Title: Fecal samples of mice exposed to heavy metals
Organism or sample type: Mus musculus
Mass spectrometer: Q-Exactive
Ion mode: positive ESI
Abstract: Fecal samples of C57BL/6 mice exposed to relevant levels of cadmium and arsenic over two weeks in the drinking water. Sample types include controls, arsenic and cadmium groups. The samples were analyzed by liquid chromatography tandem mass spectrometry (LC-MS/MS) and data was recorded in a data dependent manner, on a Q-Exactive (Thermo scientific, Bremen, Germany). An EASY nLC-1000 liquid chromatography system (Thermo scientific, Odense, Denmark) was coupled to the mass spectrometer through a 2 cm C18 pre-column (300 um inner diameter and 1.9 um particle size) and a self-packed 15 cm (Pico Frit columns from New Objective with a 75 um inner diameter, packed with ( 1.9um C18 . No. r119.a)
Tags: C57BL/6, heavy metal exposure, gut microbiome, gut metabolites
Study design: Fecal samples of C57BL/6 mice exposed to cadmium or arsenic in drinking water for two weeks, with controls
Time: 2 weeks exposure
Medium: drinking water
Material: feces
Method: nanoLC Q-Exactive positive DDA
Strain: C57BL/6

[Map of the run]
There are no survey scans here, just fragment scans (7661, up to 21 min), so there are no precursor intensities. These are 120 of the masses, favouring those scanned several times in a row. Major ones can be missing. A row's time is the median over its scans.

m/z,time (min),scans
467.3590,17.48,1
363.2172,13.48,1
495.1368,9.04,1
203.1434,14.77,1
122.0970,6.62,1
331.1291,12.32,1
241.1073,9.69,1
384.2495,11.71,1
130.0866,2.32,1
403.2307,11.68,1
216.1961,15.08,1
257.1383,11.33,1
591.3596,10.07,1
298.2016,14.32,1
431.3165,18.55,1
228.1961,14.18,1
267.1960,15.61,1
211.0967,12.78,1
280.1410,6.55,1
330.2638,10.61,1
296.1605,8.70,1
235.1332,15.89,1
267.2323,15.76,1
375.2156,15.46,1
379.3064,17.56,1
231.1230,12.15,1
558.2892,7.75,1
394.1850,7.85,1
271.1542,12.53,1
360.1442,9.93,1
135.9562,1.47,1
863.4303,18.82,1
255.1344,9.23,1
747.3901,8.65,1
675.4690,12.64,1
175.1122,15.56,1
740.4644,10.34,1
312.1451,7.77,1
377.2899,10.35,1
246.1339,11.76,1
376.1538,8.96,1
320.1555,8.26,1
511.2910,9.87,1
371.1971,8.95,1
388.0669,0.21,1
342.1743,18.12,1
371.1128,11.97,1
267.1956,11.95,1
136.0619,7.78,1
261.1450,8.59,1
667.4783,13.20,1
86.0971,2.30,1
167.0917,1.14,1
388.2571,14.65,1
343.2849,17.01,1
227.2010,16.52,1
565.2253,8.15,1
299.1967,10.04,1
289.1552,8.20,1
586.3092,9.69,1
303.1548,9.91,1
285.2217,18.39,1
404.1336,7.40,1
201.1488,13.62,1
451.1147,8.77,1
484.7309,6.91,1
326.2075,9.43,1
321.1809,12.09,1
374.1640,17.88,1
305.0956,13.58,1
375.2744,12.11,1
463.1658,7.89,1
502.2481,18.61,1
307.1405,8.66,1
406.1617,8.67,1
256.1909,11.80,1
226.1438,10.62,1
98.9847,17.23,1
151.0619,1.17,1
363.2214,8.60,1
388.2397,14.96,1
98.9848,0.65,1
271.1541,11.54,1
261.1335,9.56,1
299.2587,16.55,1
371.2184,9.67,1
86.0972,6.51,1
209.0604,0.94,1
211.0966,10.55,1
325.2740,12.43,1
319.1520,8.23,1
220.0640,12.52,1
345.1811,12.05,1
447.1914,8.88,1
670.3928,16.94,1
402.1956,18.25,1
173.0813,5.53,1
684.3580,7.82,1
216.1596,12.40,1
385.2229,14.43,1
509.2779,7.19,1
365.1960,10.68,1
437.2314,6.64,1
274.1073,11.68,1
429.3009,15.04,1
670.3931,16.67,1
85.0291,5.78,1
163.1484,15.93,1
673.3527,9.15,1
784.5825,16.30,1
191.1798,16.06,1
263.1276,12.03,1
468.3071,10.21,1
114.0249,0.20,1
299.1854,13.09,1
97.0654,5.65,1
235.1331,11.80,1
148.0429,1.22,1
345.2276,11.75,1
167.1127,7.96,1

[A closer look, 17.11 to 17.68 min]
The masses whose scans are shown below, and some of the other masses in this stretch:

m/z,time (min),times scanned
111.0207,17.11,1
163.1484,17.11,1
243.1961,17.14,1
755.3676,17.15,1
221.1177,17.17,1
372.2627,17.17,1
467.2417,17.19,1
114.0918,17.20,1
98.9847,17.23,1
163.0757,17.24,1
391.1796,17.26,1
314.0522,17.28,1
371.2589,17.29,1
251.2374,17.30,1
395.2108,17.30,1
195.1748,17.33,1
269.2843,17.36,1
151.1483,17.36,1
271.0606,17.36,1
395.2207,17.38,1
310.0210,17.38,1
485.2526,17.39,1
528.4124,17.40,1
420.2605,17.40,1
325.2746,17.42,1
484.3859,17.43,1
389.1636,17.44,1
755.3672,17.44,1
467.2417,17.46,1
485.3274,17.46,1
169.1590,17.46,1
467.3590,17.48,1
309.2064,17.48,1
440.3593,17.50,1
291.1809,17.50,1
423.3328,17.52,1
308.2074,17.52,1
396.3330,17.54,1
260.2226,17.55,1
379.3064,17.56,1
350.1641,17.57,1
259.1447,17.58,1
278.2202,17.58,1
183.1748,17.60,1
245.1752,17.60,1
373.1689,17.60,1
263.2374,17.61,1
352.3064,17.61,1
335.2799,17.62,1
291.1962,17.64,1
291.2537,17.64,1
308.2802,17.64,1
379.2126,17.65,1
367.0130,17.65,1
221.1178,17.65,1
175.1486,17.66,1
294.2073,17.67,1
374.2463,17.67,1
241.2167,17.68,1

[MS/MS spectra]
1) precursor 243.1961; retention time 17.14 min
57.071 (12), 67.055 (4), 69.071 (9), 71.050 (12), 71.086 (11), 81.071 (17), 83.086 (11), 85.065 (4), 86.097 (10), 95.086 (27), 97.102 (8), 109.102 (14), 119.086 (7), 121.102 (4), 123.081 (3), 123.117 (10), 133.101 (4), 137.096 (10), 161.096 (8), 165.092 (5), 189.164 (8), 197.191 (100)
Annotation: Likely formula C14H26O3 ([M+H]+, ion C14H27O3+). A better scan would help confirm this. (p = 0.84).
Annotated peaks: 197.191 C13H25O+ loss of CH2O2; 189.164 C14H21+ loss of 3 H2O; 133.101 C10H13+; 123.117 C9H15+; 121.102 C9H13+; 119.086 C9H11+; 109.102 C8H13+; 97.102 C7H13+; 95.086 C7H11+; 83.086 C6H11+; 81.071 C6H9+; 71.086 C5H11+; 71.050 C4H7O+; 69.071 C5H9+; 67.055 C5H7+; 57.071 C4H9+

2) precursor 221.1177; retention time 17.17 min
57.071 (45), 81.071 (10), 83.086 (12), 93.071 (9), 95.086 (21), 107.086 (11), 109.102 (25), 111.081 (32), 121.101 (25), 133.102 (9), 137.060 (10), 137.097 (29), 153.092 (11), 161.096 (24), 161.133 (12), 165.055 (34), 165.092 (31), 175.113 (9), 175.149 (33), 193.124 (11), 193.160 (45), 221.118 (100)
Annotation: Composition C13H17O3+; not identified further. (p = 1.00).
Annotated peaks: 221.118 C13H17O3+ (precursor); 175.113 C12H15O+ loss of CH2O2; 165.092 C10H13O2+ loss of C3H4O; 165.055 C9H9O3+ loss of C4H8; 161.096 C11H13O+ loss of C2H4O2; 153.092 C9H13O2+ loss of C4H4O; 137.097 C9H13O+ loss of C4H4O2; 137.060 C8H9O2+ loss of C5H8O; 133.102 C10H13+ loss of C3H4O3; 121.101 C9H13+; 111.081 C7H11O+; 109.102 C8H13+; 107.086 C8H11+; 95.086 C7H11+; 93.071 C7H9+; 83.086 C6H11+; 81.071 C6H9+; 57.071 C4H9+

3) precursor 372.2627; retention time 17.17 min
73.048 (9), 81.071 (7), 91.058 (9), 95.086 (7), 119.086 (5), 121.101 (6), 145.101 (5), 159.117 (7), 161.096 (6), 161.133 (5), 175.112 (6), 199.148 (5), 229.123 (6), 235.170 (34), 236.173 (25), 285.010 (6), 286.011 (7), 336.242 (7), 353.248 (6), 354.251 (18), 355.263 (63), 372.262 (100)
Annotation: Losses from the precursor: 2 H2O to 336.242. By mass alone: 161.133 C12H17+, 159.117 C12H15+, 145.101 C11H13+, 121.101 C9H13+, 119.086 C9H11+, 95.086 C7H11+, 81.071 C6H9+. Formula: undetermined. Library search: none.

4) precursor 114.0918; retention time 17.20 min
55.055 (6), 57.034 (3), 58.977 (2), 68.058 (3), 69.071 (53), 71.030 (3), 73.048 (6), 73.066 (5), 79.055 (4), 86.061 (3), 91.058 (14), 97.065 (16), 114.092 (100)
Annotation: Best ion formula, uncertain: C6H12NO+. This ion alone may not settle the call. (p = 0.89).
Annotated peaks: 114.092 C6H12NO+ (precursor); 97.065 C6H9O+ loss of NH3; 79.055 C6H7+ loss of H2O + NH3; 73.066 C4H9O+ loss of C2H3N; 69.071 C5H9+ loss of CH3NO; 57.034 C3H5O+ loss of C3H7N; 55.055 C4H7+ loss of C2H5NO

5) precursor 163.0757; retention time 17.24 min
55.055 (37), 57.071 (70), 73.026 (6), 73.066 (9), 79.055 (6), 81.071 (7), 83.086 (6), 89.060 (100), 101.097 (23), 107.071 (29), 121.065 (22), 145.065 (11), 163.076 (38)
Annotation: Composition C10H11O2+; not identified further.

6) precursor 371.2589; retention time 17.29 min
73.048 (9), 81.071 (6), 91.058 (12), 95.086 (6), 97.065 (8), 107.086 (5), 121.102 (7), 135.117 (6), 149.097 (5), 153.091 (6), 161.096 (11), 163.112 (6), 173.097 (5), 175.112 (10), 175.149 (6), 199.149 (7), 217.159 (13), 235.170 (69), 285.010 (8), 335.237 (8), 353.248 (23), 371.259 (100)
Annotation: Likely 3-oxochola-4,6-dien-24-oate, CC(CCC(=O)O)C1CCC2C3C=CC4=CC(=O)CCC4(C)C3CCC12C (C24H34O3, [M+H]+). (p = 0.85).
Annotated peaks: 371.259 C24H35O3+ (precursor); 353.248 C24H33O2+ loss of H2O; 335.237 C24H31O+ loss of 2 H2O; 235.170 C15H23O2+; 217.159 C15H21O+; 199.149 C15H19+; 175.149 C13H19+; 175.112 C12H15O+; 173.097 C12H13O+; 163.112 C11H15O+; 161.096 C11H13O+; 153.091 C9H13O2+; 149.097 C10H13O+; 135.117 C10H15+; 121.102 C9H13+; 107.086 C8H11+; 97.065 C6H9O+; 95.086 C7H11+; 81.071 C6H9+
Ranked candidates for C24H34O3 [M+H]+: 85% 3-oxochola-4,6-dien-24-oate, CC(CCC(=O)O)C1CCC2C3C=CC4=CC(=O)CCC4(C)C3CCC12C; 3% C=CCC1CC2=CC(=O)CCC2(C)C2CCC3(C)C(CC(=O)O)CCC3C12; 12% something else

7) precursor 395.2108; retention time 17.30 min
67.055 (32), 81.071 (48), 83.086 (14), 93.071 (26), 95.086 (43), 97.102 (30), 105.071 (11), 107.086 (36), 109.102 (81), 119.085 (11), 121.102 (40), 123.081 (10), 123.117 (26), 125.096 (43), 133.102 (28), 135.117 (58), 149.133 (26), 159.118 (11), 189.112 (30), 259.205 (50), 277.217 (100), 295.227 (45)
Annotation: By mass alone: 159.118 C12H15+, 149.133 C11H17+, 135.117 C10H15+, 133.102 C10H13+, 123.117 C9H15+, 121.102 C9H13+, 119.085 C9H11+, 109.102 C8H13+, 107.086 C8H11+, 105.071 C8H9+, 97.102 C7H13+, 95.086 C7H11+, 93.071 C7H9+, 83.086 C6H11+, 81.071 C6H9+, 67.055 C5H7+. Formula: undetermined. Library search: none.

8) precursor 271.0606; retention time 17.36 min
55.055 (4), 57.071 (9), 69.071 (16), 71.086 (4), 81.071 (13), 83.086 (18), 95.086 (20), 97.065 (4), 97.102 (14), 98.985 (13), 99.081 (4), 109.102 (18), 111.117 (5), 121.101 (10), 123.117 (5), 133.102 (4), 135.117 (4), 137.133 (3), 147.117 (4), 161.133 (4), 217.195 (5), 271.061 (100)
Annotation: By mass alone: 71.086 C5H11+, 69.071 C5H9+, 57.071 C4H9+, 55.055 C4H7+. Tentative formulas, best first: C16H15S2+ 0.13. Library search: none.

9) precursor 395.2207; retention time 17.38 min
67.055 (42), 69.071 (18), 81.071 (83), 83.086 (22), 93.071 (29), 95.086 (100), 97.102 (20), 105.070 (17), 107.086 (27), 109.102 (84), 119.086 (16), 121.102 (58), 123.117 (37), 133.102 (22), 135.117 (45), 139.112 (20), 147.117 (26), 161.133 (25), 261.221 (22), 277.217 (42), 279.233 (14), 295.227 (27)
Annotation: By mass alone: 161.133 C12H17+, 147.117 C11H15+, 135.117 C10H15+, 133.102 C10H13+, 123.117 C9H15+, 121.102 C9H13+, 119.086 C9H11+, 109.102 C8H13+, 107.086 C8H11+, 105.070 C8H9+, 97.102 C7H13+, 95.086 C7H11+, 93.071 C7H9+, 83.086 C6H11+, 81.071 C6H9+, 69.071 C5H9+, 67.055 C5H7+. Tentative formulas, best first: C25H31O4+ 0.20. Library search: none.

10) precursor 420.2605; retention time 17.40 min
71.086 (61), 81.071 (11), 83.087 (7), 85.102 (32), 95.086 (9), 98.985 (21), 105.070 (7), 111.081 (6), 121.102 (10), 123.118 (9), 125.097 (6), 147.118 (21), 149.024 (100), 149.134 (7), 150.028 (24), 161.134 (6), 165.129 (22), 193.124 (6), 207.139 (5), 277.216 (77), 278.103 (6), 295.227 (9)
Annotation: Best ion formula, uncertain: C20H38NO8+. This spectrum alone may not be enough to confirm it. (p = 0.65).
Annotated peaks: 295.227 C18H31O3+; 277.216 C18H29O2+; 207.139 C13H19O2+; 165.129 C11H17O+; 161.134 C12H17+; 149.134 C11H17+; 149.024 C8H5O3+; 147.118 C11H15+; 125.097 C8H13O+; 123.118 C9H15+; 121.102 C9H13+; 111.081 C7H11O+; 105.070 C8H9+; 95.086 C7H11+; 85.102 C6H13+; 83.087 C6H11+; 81.071 C6H9+; 71.086 C5H11+
Ranked candidates for C20H34O8 [M+NH4]+: 39% OCCOCCOCCOCCOCCOCCOCCOc1ccccc1; 61% something else

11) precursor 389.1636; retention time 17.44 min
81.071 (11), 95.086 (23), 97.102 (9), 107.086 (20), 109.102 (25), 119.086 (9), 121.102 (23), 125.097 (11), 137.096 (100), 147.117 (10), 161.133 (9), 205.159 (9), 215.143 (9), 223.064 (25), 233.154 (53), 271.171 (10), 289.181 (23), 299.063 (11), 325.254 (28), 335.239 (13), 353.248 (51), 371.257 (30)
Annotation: Likely siloxane background ion. A better scan would help confirm this. (p = 0.93)

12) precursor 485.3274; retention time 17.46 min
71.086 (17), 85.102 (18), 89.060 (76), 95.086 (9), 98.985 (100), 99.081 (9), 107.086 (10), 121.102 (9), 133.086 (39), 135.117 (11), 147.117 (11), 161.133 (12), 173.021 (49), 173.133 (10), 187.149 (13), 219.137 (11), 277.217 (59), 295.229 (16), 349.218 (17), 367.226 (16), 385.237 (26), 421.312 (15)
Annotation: Best ion formula, uncertain: C30H45O5+. (p = 0.88).
Annotated peaks: 421.312 C29H41O2+ loss of CH2O2 + H2O; 295.229 C18H31O3+; 277.217 C18H29O2+; 187.149 C14H19+; 173.133 C13H17+; 161.133 C12H17+; 147.117 C11H15+; 135.117 C10H15+; 121.102 C9H13+; 107.086 C8H11+; 99.081 C6H11O+; 95.086 C7H11+; 85.102 C6H13+; 71.086 C5H11+

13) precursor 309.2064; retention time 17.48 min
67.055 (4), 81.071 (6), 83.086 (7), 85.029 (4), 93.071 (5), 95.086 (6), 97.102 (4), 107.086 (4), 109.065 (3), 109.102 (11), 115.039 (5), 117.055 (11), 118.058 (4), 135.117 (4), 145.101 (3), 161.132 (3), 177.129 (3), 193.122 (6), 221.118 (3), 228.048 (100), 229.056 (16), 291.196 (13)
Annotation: Composition C18H29O4+; not identified further. A better scan would help confirm this. Some main peaks are unassigned, so the spectrum may be mixed.

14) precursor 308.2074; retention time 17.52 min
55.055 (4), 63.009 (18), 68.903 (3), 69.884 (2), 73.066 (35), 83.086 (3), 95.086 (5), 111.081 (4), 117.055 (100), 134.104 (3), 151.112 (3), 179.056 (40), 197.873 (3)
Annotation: Likely formula C14H26O6 ([M+NH4]+, ion C14H30NO6+). (p = 0.98).
Annotated peaks: 179.056 C6H11O6+; 117.055 C5H9O3+; 95.086 C7H11+; 73.066 C4H9O+; 63.009 CH3O3+; 55.055 C4H7+
Ranked candidates for C14H26O6 [M+NH4]+: 11% CC(OC(=O)OC(C)(C)C)C(C)OC(=O)OC(C)(C)C; 8% CC(C)(C)OC(=O)OCCCCOC(=O)OC(C)(C)C (in silico); 4% butan-2-yl 3-butan-2-yloxycarbonyloxybutan-2-yl carbonate, CCC(C)OC(=O)OC(C)C(C)OC(=O)OC(C)CC; 77% something else

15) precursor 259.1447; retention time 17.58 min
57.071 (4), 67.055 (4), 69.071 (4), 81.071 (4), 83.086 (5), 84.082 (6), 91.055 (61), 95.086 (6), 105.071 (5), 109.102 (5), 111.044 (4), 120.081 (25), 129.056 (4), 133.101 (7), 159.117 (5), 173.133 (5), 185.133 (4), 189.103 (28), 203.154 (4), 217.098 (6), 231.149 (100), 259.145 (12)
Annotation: Composition C15H19N2O2+; not identified further. (p = 0.99).
Annotated peaks: 259.145 C15H19N2O2+ (precursor); 231.149 C14H19N2O+ loss of CO; 217.098 C12H13N2O2+ loss of C3H6; 189.103 C11H13N2O+ loss of C4H6O; 173.133 C13H17+ loss of C2H2N2O2; 159.117 C12H15+; 133.101 C10H13+; 120.081 C8H10N+; 109.102 C8H13+; 105.071 C8H9+; 95.086 C7H11+; 91.055 C7H7+; 84.082 C5H10N+; 83.086 C6H11+; 69.071 C5H9+
Ranked candidates for C15H18N2O2 [M+H]+: 43% 3-benzyl-6-(2-methylpropylidene)piperazine-2,5-dione, CC(C)C=C1NC(=O)C(Cc2ccccc2)NC1=O; 3% O=C1NC(Cc2ccccc2)C(=O)N2CCCCC12; 54% something else

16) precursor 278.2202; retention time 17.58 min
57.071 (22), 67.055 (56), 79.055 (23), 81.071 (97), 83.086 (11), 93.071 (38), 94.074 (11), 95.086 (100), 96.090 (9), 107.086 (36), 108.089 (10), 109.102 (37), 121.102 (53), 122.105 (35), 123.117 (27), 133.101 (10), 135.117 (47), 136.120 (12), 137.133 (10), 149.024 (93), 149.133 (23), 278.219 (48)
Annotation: Composition C18H29O2+; not identified further. The selected precursor is its M+1 isotope peak. (p = 0.98)

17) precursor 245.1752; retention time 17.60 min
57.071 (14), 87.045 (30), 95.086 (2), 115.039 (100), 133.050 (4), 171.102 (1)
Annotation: Likely formula C13H24O4 ([M+H]+, ion C13H25O4+). (p = 0.81).
Annotated peaks: 133.050 C5H9O4+; 115.039 C5H7O3+; 87.045 C4H7O2+; 57.071 C4H9+

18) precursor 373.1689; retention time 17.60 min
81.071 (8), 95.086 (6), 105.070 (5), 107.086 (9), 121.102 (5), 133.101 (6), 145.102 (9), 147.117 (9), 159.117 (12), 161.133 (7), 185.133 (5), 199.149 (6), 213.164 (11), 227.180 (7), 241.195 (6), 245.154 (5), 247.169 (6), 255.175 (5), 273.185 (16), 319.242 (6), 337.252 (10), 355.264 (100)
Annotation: By mass alone: 161.133 C12H17+, 159.117 C12H15+, 147.117 C11H15+, 145.102 C11H13+, 133.101 C10H13+, 121.102 C9H13+, 107.086 C8H11+, 95.086 C7H11+, 81.071 C6H9+. Formula: undetermined. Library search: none.

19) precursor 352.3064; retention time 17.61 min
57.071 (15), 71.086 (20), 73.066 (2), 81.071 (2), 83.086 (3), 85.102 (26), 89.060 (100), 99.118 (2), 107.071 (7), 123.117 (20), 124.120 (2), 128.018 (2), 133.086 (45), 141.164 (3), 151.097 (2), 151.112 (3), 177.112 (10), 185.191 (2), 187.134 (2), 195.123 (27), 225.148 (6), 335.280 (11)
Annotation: Likely formula C18H38O5 ([M+NH4]+, ion C18H42NO5+). (p = 0.95). Likely class: Organooxygen compounds.
Annotated peaks: 335.280 C18H39O5+ loss of NH3; 195.123 C8H19O5+; 123.117 C9H15+; 107.071 C4H11O3+; 85.102 C6H13+; 71.086 C5H11+; 57.071 C4H9+
Ranked candidates for C18H38O5 [M+NH4]+: 32% 2-[2-[2-(2-decoxyethoxy)ethoxy]ethoxy]ethanol, CCCCCCCCCCOCCOCCOCCOCCO; 5% 2-[2-[2-[2-(8-methylnonoxy)ethoxy]ethoxy]ethoxy]ethanol, CC(C)CCCCCCCOCCOCCOCCOCCO; 63% something else

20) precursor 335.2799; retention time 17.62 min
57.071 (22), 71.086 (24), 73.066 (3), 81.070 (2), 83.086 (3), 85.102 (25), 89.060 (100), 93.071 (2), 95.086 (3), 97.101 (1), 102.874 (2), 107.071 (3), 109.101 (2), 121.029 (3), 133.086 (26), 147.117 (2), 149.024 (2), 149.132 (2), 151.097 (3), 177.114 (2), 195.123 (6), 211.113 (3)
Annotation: Elutes with scan 19, and together they fit one molecule, C18H38O5, as [M+NH4]+ there and [M+H]+ here. Tentatively 2-[2-[2-(2-decoxyethoxy)ethoxy]ethoxy]ethanol, CCCCCCCCCCOCCOCCOCCOCCO or a related isomer (C18H38O5, [M+H]+). (p = 0.69).
Annotated peaks: 195.123 C8H19O5+; 85.102 C6H13+; 71.086 C5H11+; 57.071 C4H9+

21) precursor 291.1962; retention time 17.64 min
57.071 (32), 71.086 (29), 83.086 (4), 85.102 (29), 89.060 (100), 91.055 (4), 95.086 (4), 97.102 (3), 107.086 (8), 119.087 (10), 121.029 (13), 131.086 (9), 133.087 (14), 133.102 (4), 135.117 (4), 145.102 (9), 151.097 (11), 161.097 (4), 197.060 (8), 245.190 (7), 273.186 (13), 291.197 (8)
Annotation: Likely formula C18H26O3 ([M+H]+, ion C18H27O3+). (p = 0.92).
Annotated peaks: 291.197 C18H27O3+ (precursor); 273.186 C18H25O2+ loss of H2O; 245.190 C17H25O+ loss of CH2O2; 145.102 C11H13+; 131.086 C10H11+; 121.029 C7H5O2+; 119.087 C9H11+; 107.086 C8H11+; 85.102 C6H13+; 83.086 C6H11+; 71.086 C5H11+; 57.071 C4H9+

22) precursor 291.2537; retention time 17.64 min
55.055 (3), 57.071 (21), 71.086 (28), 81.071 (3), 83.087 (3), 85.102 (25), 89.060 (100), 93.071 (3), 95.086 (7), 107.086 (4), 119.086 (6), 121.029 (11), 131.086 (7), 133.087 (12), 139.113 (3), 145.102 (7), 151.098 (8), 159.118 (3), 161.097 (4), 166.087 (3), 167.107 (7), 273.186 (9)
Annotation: Tentatively 2-[2-(2-decoxyethoxy)ethoxy]ethanol, CCCCCCCCCCOCCOCCOCCO or a related isomer (C16H34O4, [M+H]+). (p = 0.69). Likely class: Organooxygen compounds.
Annotated peaks: 151.098 C6H15O4+; 119.086 C9H11+; 95.086 C7H11+; 85.102 C6H13+; 71.086 C5H11+; 57.071 C4H9+

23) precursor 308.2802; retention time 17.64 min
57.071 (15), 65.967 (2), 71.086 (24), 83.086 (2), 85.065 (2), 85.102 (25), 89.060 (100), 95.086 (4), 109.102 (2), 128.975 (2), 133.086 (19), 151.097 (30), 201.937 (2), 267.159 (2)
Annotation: Elutes with scan 22, and together they fit one molecule, C16H34O4, as [M+H]+ there and [M+NH4]+ here. So this ion is probably C16H38NO4+.
Annotated peaks: 151.097 C6H15O4+; 85.102 C6H13+; 71.086 C5H11+; 57.071 C4H9+
Ranked candidates for C16H34O4 [M+NH4]+: 49% 2-[2-(2-decoxyethoxy)ethoxy]ethanol, CCCCCCCCCCOCCOCCOCCO; 14% 2-[2-[2-(8-methylnonoxy)ethoxy]ethoxy]ethanol, CC(C)CCCCCCCOCCOCCOCCO; 6% 2-[2-[2-(3-methylnonoxy)ethoxy]ethoxy]ethanol, CCCCCCC(C)CCOCCOCCOCCO; 4% 2-[2-[2-(7-methylnonoxy)ethoxy]ethoxy]ethanol, CCC(C)CCCCCCOCCOCCOCCO; 27% something else

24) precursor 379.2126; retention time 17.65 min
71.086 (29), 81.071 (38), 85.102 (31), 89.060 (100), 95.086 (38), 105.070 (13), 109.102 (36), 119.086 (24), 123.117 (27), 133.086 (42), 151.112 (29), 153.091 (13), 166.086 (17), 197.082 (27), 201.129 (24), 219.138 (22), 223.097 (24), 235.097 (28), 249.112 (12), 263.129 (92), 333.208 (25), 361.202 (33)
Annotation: Likely formula C21H30O6 ([M+H]+, ion C21H31O6+). (p = 0.75).
Annotated peaks: 361.202 C21H29O5+ loss of H2O; 333.208 C20H29O4+ loss of CH2O2; 263.129 C15H19O4+; 249.112 C14H17O4+; 235.097 C13H15O4+; 223.097 C12H15O4+; 219.138 C14H19O2+; 201.129 C14H17O+; 197.082 C10H13O4+; 153.091 C9H13O2+; 151.112 C10H15O+; 123.117 C9H15+; 119.086 C9H11+; 109.102 C8H13+; 105.070 C8H9+; 95.086 C7H11+; 85.102 C6H13+; 81.071 C6H9+; 71.086 C5H11+

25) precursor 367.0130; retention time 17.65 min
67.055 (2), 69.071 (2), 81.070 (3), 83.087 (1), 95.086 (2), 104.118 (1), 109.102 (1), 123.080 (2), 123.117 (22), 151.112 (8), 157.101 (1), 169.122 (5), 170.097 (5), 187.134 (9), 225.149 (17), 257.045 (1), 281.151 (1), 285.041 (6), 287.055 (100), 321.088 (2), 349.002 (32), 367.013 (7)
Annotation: By mass alone: 123.117 C9H15+. Tentative formulas, best first: C15H11O9S+ 0.13. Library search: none.

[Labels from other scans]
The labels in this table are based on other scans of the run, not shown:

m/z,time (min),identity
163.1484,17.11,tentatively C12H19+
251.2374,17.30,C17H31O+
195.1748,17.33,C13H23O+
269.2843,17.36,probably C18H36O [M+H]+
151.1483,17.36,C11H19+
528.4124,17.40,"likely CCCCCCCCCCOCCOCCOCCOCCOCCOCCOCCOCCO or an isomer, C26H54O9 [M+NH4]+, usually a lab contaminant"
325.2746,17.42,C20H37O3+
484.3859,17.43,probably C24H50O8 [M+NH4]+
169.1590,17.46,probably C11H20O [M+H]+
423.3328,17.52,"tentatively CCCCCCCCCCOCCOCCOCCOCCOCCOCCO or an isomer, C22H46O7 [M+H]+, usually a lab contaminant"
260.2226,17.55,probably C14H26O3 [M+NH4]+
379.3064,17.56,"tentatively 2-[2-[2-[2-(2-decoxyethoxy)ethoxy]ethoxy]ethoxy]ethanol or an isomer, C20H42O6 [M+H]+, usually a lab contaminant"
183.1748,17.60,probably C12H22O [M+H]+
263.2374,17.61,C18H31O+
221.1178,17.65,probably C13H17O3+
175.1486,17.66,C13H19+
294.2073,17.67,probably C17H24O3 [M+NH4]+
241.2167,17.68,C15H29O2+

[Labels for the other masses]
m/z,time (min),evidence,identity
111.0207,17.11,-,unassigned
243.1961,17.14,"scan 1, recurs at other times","probably C14H26O3 [M+H]+ (perhaps background, or a peak's tail)"
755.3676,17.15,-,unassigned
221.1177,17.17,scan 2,C13H17O3+
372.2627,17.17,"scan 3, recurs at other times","unassigned (perhaps background, or a peak's tail)"
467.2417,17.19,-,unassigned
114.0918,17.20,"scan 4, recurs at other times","tentatively C6H12NO+ (perhaps background, or a peak's tail)"
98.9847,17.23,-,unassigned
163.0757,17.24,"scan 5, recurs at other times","probably C10H11O2+ (perhaps background, or a peak's tail)"
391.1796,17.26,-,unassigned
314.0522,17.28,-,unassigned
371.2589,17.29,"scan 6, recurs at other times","likely 3-oxochola-4,6-dien-24-oate, C24H34O3 [M+H]+ (perhaps background, or a peak's tail)"
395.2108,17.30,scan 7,unassigned
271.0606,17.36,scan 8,unassigned
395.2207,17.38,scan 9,unassigned
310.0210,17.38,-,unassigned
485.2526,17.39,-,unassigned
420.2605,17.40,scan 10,tentatively C20H38NO8+
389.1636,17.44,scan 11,probably a siloxane background ion
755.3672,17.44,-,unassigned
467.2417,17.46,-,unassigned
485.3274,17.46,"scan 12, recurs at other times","tentatively C30H45O5+ (perhaps background, or a peak's tail)"
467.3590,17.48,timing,probably [M+H]+ of the molecule that gives 484.3859 (C24H50O8)
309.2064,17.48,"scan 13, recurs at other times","probably C18H29O4+ (the spectrum may be mixed) (perhaps background, or a peak's tail)"
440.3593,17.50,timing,"probably [M+NH4]+ of the molecule that gives 423.3328 (tentatively CCCCCCCCCCOCCOCCOCCOCCOCCOCCO or an isomer), usually a lab contaminant"
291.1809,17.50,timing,probably [M+H]+ of the molecule that gives 308.2074 (C14H26O6)
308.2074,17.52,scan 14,probably C14H26O6 [M+NH4]+
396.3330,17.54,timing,"probably [M+NH4]+ of the molecule that gives 379.3064 (C20H42O6), usually a lab contaminant"
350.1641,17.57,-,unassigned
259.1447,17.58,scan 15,C15H19N2O2+
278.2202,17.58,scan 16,perhaps an isotope peak of C18H29O2+
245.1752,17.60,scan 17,probably C13H24O4 [M+H]+
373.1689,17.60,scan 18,unassigned
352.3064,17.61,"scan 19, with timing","probably [M+NH4]+ of the molecule that gives 335.2799 (C18H38O5), usually a lab contaminant"
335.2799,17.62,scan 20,"tentatively 2-[2-[2-(2-decoxyethoxy)ethoxy]ethoxy]ethanol or an isomer, C18H38O5 [M+H]+, usually a lab contaminant"
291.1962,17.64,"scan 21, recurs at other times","probably C18H26O3 [M+H]+ (perhaps background, or a peak's tail)"
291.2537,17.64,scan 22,"tentatively 2-[2-(2-decoxyethoxy)ethoxy]ethanol or an isomer, C16H34O4 [M+H]+, usually a lab contaminant"
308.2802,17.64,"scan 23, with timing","probably [M+NH4]+ of the molecule that gives 291.2537 (tentatively 2-[2-(2-decoxyethoxy)ethoxy]ethanol or an isomer), usually a lab contaminant"
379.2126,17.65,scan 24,probably C21H30O6 [M+H]+
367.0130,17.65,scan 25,unassigned
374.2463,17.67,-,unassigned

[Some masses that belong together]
- At 17.43 min, 2 masses probably come from one molecule, C24H50O8: 484.3859 [M+NH4]+ and 467.3590 [M+H]+.
- At 17.52 min, 2 masses probably come from one molecule, tentatively CCCCCCCCCCOCCOCCOCCOCCOCCOCCO or an isomer (C22H46O7), usually a lab contaminant: 423.3328 [M+H]+ and 440.3593 [M+NH4]+.
- At 17.52 min, 2 masses probably come from one molecule, C14H26O6: 308.2074 [M+NH4]+ and 291.1809 [M+H]+.
- At 17.56 min, 2 masses probably come from one molecule, tentatively 2-[2-[2-[2-(2-decoxyethoxy)ethoxy]ethoxy]ethoxy]ethanol or an isomer (C20H42O6), usually a lab contaminant: 379.3064 [M+H]+ and 396.3330 [M+NH4]+.
- At 17.62 min, 2 masses probably come from one molecule, tentatively 2-[2-[2-(2-decoxyethoxy)ethoxy]ethoxy]ethanol or an isomer (C18H38O5), usually a lab contaminant: 335.2799 [M+H]+ and 352.3064 [M+NH4]+.
- At 17.64 min, 2 masses probably come from one molecule, tentatively 2-[2-(2-decoxyethoxy)ethoxy]ethanol or an isomer (C16H34O4), usually a lab contaminant: 291.2537 [M+H]+ and 308.2802 [M+NH4]+.